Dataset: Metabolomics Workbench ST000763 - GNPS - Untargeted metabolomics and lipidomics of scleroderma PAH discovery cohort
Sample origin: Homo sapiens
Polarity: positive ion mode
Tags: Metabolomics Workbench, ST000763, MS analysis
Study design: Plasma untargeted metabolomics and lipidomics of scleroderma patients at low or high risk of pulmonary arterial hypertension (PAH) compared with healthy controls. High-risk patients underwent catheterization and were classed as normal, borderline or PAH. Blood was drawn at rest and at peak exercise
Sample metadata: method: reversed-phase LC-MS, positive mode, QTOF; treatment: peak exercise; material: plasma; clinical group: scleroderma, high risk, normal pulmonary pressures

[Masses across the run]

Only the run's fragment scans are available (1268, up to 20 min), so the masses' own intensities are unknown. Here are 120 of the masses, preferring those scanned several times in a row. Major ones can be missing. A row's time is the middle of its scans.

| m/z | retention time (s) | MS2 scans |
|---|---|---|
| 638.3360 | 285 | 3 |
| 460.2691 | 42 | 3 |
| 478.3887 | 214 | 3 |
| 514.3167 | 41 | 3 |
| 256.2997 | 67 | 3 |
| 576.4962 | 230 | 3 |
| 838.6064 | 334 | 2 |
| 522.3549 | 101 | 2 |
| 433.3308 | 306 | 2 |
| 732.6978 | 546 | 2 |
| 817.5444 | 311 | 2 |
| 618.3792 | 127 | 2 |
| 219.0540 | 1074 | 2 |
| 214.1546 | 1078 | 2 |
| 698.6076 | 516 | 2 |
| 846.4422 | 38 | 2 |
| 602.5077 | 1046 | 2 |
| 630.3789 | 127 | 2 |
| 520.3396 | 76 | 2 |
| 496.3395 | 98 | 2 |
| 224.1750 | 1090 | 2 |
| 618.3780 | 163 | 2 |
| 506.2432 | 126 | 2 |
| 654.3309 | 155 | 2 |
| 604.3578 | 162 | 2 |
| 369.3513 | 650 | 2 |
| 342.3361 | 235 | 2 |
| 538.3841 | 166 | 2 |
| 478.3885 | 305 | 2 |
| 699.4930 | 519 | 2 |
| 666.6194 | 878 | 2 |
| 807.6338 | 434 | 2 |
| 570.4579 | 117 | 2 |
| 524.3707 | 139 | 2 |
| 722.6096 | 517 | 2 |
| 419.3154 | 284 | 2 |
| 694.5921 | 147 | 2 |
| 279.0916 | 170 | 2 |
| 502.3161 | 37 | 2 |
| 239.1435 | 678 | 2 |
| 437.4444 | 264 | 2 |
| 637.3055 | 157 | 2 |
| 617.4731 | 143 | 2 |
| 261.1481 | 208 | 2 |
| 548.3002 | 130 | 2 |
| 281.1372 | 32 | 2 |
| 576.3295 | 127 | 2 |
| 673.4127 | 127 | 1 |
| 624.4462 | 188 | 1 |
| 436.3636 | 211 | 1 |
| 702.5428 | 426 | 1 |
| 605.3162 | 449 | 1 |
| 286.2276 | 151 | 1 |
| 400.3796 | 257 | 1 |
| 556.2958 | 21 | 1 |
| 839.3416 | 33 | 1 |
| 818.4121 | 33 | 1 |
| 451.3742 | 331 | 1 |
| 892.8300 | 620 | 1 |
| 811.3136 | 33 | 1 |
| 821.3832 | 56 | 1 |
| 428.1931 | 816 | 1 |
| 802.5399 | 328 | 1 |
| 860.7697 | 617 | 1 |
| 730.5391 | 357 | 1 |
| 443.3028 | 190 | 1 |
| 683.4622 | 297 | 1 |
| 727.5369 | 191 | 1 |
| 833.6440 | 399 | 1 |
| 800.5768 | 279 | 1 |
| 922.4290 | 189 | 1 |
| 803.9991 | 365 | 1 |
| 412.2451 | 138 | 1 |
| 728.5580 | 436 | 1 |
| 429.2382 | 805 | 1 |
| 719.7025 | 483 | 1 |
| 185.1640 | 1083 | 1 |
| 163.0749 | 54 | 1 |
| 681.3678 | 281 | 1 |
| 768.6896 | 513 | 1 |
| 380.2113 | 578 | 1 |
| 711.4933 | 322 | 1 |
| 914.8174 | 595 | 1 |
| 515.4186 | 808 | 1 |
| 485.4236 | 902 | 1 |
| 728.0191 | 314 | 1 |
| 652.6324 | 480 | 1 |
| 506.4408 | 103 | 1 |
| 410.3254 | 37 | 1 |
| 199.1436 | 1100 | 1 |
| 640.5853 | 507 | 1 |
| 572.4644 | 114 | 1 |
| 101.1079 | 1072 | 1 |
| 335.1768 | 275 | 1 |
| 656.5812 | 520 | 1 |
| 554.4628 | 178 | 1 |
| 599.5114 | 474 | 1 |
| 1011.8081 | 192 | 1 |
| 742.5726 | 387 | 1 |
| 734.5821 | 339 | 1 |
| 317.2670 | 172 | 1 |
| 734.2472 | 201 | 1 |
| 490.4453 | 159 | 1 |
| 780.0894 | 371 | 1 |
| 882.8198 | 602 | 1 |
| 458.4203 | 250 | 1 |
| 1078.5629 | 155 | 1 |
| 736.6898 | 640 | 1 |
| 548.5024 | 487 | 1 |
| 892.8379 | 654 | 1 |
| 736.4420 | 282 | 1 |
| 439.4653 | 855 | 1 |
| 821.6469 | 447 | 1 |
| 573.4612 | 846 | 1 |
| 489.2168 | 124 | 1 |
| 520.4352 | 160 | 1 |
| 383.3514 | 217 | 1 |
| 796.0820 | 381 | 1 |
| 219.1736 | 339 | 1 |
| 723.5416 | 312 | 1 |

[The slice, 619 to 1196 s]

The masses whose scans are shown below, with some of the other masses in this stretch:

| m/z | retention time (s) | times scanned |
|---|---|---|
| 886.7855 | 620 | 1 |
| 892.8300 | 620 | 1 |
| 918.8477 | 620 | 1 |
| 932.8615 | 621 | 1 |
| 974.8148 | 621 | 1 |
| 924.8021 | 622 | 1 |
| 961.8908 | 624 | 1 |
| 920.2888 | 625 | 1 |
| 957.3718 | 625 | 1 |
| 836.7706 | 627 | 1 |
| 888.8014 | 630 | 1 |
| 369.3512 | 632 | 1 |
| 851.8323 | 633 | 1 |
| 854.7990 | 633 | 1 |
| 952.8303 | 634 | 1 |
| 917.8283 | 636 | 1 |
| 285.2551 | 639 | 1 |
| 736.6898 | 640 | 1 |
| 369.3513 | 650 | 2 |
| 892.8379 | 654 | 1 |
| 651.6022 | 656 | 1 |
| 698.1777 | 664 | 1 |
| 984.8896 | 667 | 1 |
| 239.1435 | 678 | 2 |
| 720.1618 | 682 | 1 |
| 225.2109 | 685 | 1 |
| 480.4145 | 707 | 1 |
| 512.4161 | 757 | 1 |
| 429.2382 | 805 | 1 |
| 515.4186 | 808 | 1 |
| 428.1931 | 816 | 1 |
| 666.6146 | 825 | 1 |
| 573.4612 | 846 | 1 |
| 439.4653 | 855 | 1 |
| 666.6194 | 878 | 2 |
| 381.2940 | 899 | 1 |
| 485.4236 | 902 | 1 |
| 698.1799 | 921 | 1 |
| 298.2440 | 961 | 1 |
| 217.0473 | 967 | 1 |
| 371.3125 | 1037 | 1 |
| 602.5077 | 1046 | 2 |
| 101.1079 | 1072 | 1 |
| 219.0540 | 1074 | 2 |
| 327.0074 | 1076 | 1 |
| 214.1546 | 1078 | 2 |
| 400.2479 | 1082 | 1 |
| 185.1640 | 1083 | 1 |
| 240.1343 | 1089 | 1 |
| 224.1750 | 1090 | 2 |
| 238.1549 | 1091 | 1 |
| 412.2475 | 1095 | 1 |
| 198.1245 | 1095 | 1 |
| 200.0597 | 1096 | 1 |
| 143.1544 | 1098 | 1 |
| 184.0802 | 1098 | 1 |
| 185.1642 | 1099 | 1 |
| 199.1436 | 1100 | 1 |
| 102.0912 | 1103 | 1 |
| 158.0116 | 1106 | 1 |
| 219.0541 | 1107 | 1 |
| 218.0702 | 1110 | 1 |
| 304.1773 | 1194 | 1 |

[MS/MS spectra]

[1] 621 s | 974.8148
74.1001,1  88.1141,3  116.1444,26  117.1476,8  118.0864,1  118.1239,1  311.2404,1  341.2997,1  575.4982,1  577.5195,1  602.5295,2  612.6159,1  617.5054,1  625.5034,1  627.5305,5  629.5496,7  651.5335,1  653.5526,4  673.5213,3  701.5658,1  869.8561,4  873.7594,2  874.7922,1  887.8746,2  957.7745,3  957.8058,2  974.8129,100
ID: Tentative composition C63H108NO6+.
Peak assignments: 974.8129 = C63H108NO6+ (precursor); 874.7922 = C55H104NO6+; 673.5213 = C45H69O4+; 653.5526 = C43H73O4+; 629.5496 = C41H73O4+; 602.5295 = C42H68NO+

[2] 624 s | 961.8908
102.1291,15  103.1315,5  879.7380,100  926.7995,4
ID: Tentative composition C60H117N2O6+. Another ion of the same compound would help confirm this.

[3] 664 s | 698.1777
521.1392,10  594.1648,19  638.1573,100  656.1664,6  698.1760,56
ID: Neutral losses: C2H4O2 to 638.1573. Formula candidates: C26H36NO21+ 0.49.

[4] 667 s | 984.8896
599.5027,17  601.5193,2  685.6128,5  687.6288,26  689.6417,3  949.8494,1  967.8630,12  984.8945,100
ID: Ion formula C63H118NO6+; adduct and structure open.
Peak assignments: 984.8945 = C63H118NO6+ (precursor); 689.6417 = C45H85O4+; 687.6288 = C45H83O4+; 685.6128 = C45H81O4+; 601.5193 = C39H69O4+; 599.5027 = C39H67O4+

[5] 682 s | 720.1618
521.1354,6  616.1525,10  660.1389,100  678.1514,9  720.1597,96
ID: Formula candidates: C28H34NO21+ 0.70. Assuming C28H34NO21+: fragment formulas: 678.1514 C26H32NO20+, 660.1389 C26H30NO19+, 616.1525 C25H30NO17+.

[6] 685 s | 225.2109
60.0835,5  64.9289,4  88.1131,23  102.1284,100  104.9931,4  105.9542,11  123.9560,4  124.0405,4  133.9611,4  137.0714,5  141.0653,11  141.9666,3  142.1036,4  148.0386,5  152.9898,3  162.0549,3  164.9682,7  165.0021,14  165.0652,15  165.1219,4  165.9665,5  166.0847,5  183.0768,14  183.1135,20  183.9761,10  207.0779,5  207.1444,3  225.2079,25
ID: Unassigned.

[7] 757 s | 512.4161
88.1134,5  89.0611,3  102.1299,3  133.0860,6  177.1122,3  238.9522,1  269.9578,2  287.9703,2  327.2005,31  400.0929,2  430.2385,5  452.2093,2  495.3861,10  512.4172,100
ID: Tentative composition C26H58NO8+. This spectrum alone may not be enough to confirm it.
Peak assignments: 512.4172 = C26H58NO8+ (precursor); 327.2005 = C14H31O8+; 177.1122 = C8H17O4+; 133.0860 = C6H13O3+
Ranked candidates for C26H54O8 [M+NH4]+: Dodecylheptaglycol, CCCCCCCCCCCCOCCOCCOCCOCCOCCOCCOCCO, p=0.33; none of these, p=0.67

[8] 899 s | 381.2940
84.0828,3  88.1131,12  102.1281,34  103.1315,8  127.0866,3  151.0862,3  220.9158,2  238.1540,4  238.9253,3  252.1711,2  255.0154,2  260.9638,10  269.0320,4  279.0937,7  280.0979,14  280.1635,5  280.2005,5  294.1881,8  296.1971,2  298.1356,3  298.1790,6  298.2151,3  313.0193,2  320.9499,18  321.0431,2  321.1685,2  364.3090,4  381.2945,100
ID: By mass alone: 102.1281 C6H16N+, 88.1131 C5H14N+.

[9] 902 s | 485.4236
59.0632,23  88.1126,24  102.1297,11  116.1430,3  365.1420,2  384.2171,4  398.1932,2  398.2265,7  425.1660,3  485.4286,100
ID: By mass alone: 116.1430 C7H18N+, 88.1126 C5H14N+.

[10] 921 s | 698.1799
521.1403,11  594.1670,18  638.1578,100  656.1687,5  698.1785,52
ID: Neutral losses: C2H4O2 to 638.1578. Formula candidates: C44H28NO8+ 0.09.

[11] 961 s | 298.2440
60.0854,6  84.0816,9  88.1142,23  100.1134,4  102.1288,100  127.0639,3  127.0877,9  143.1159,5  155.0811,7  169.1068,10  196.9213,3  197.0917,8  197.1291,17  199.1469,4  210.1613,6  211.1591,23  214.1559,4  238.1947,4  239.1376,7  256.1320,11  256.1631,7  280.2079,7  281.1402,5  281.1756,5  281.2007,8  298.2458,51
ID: By mass alone: 84.0816 C5H10N+.

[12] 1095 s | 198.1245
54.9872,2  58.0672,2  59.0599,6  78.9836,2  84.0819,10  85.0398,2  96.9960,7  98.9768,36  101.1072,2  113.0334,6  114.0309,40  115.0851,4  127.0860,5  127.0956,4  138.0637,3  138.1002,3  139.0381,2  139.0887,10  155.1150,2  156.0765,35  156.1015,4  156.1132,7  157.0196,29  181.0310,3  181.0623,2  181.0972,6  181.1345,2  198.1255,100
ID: Tentative composition C9H16N3O2+. This spectrum alone may not be enough to confirm it.
Peak assignments: 198.1255 = C9H16N3O2+ (precursor); 181.0972 = C9H13N2O2+; 156.1132 = C7H14N3O+; 156.1015 = C8H14NO2+; 156.0765 = C6H10N3O2+; 127.0860 = C6H11N2O+; 114.0309 = C3H4N3O2+; 101.1072 = C5H13N2+; 85.0398 = C3H5N2O+; 84.0819 = C5H10N+; 59.0599 = C2H7N2+

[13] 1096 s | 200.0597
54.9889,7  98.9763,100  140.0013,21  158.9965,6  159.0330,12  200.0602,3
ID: Reads as calcium adduct ion (CaC7H14NO3+).

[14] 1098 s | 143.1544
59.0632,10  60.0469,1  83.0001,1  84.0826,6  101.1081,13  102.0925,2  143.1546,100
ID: Likely formula C8H18N2 ([M+H]+, ion C8H19N2+).

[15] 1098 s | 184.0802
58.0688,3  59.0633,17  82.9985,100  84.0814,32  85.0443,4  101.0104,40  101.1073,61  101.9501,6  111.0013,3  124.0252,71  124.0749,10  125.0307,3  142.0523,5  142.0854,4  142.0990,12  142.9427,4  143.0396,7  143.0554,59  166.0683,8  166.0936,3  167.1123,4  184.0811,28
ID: By mass alone: 84.0814 C5H10N+. Possible markers: 84.0814 (lysine or pipecolate immonium).

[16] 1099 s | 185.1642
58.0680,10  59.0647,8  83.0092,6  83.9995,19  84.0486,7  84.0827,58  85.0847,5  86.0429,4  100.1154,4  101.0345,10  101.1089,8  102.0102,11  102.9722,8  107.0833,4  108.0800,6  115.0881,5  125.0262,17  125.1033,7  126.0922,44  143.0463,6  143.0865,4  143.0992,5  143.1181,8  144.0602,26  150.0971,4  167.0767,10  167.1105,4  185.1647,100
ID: Tentative composition C10H21N2O+. This scan alone may not settle the call.

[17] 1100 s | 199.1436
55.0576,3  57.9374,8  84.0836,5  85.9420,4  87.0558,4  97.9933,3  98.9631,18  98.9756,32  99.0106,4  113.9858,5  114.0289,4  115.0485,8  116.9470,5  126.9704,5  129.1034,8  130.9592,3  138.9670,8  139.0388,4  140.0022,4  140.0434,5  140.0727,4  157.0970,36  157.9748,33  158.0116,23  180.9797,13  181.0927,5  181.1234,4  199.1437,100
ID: Neutral losses: C3H6 to 157.0970. By mass alone: 129.1034 C6H13N2O+, 87.0558 C3H7N2O+.

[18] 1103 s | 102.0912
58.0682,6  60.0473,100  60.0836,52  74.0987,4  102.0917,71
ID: Tentative composition C5H12NO+.

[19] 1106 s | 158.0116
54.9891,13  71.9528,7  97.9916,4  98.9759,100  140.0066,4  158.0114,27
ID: Likely inorganic or metal-containing ion.

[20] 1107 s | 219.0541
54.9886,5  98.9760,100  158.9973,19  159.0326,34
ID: Likely metal adduct ion.

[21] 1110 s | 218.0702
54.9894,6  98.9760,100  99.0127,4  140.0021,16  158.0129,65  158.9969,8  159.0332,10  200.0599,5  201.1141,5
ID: Reads as calcium adduct ion (CaC7H16NO4+).

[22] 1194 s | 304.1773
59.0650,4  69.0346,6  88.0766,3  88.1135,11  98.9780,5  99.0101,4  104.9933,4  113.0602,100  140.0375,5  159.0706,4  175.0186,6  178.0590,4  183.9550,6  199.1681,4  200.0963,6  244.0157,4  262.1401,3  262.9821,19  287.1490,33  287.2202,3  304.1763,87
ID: [M+NH4]+ of C14H22O6; a weak lead is C=C(C)C(=O)OCCOCCOCCOC(=O)C(=C)C or something close to it.
Peak assignments: 304.1763 = C14H26NO6+ (precursor); 287.1490 = C14H23O6+; 113.0602 = C6H9O2+; 69.0346 = C4H5O+
Ranked candidates for C14H22O6 [M+NH4]+: C=C(C)C(=O)OCCOCCOCCOC(=O)C(=C)C, p=0.42; none of these, p=0.58

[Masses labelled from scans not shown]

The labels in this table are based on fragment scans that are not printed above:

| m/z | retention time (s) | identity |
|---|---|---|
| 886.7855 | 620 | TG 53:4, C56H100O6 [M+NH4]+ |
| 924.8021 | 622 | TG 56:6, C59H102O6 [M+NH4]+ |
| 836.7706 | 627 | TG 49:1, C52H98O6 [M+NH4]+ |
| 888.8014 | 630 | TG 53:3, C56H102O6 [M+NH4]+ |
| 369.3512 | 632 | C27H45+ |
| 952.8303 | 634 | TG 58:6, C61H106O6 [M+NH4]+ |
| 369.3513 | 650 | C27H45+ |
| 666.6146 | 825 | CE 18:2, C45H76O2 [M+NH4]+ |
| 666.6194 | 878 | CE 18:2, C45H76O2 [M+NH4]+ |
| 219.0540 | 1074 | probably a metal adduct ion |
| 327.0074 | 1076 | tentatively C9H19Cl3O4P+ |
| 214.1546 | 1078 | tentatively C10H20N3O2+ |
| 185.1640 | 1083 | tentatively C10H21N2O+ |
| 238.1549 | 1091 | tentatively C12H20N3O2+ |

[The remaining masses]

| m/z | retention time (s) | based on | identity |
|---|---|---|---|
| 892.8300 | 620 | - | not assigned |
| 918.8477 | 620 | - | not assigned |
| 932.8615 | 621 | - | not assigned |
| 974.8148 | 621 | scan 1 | tentatively C63H108NO6+ |
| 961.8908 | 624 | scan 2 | tentatively C60H117N2O6+ |
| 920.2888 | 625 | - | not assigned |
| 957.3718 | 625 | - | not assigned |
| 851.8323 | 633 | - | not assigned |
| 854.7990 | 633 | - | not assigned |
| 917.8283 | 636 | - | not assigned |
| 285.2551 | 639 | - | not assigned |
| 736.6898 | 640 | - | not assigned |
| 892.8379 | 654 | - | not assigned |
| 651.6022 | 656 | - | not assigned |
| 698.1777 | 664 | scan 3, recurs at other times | not assigned (perhaps background, or a peak's tail) |
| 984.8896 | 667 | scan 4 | C63H118NO6+ |
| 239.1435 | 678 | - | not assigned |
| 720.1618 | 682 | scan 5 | not assigned |
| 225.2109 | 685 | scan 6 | not assigned |
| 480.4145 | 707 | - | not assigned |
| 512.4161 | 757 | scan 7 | tentatively C26H58NO8+ |
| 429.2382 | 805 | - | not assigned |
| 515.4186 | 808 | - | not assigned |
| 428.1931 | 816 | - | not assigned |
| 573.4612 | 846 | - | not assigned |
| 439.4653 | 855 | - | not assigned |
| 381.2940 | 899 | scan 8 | not assigned |
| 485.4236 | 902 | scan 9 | not assigned |
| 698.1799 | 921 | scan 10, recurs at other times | not assigned (perhaps background, or a peak's tail) |
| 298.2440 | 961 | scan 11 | not assigned |
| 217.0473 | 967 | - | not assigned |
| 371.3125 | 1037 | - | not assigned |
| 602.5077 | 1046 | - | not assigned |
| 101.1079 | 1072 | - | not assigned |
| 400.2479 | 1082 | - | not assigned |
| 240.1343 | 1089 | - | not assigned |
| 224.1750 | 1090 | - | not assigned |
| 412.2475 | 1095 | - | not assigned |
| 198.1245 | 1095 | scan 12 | tentatively C9H16N3O2+ |
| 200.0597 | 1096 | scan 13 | probably a calcium adduct ion |
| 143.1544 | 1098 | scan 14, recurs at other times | probably C8H18N2 [M+H]+ (perhaps background, or a peak's tail) |
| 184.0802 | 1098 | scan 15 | not assigned |
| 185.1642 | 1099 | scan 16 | tentatively C10H21N2O+ |
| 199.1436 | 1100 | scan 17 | not assigned |
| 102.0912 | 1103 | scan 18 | tentatively C5H12NO+ |
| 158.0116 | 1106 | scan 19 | probably an inorganic or metal-containing ion |
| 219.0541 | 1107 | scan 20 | probably a metal adduct ion |
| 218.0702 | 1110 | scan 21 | probably a calcium adduct ion |
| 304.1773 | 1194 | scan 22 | tentatively C=C(C)C(=O)OCCOCCOCCOC(=O)C(=C)C or an isomer, C14H22O6 [M+NH4]+, usually a lab contaminant |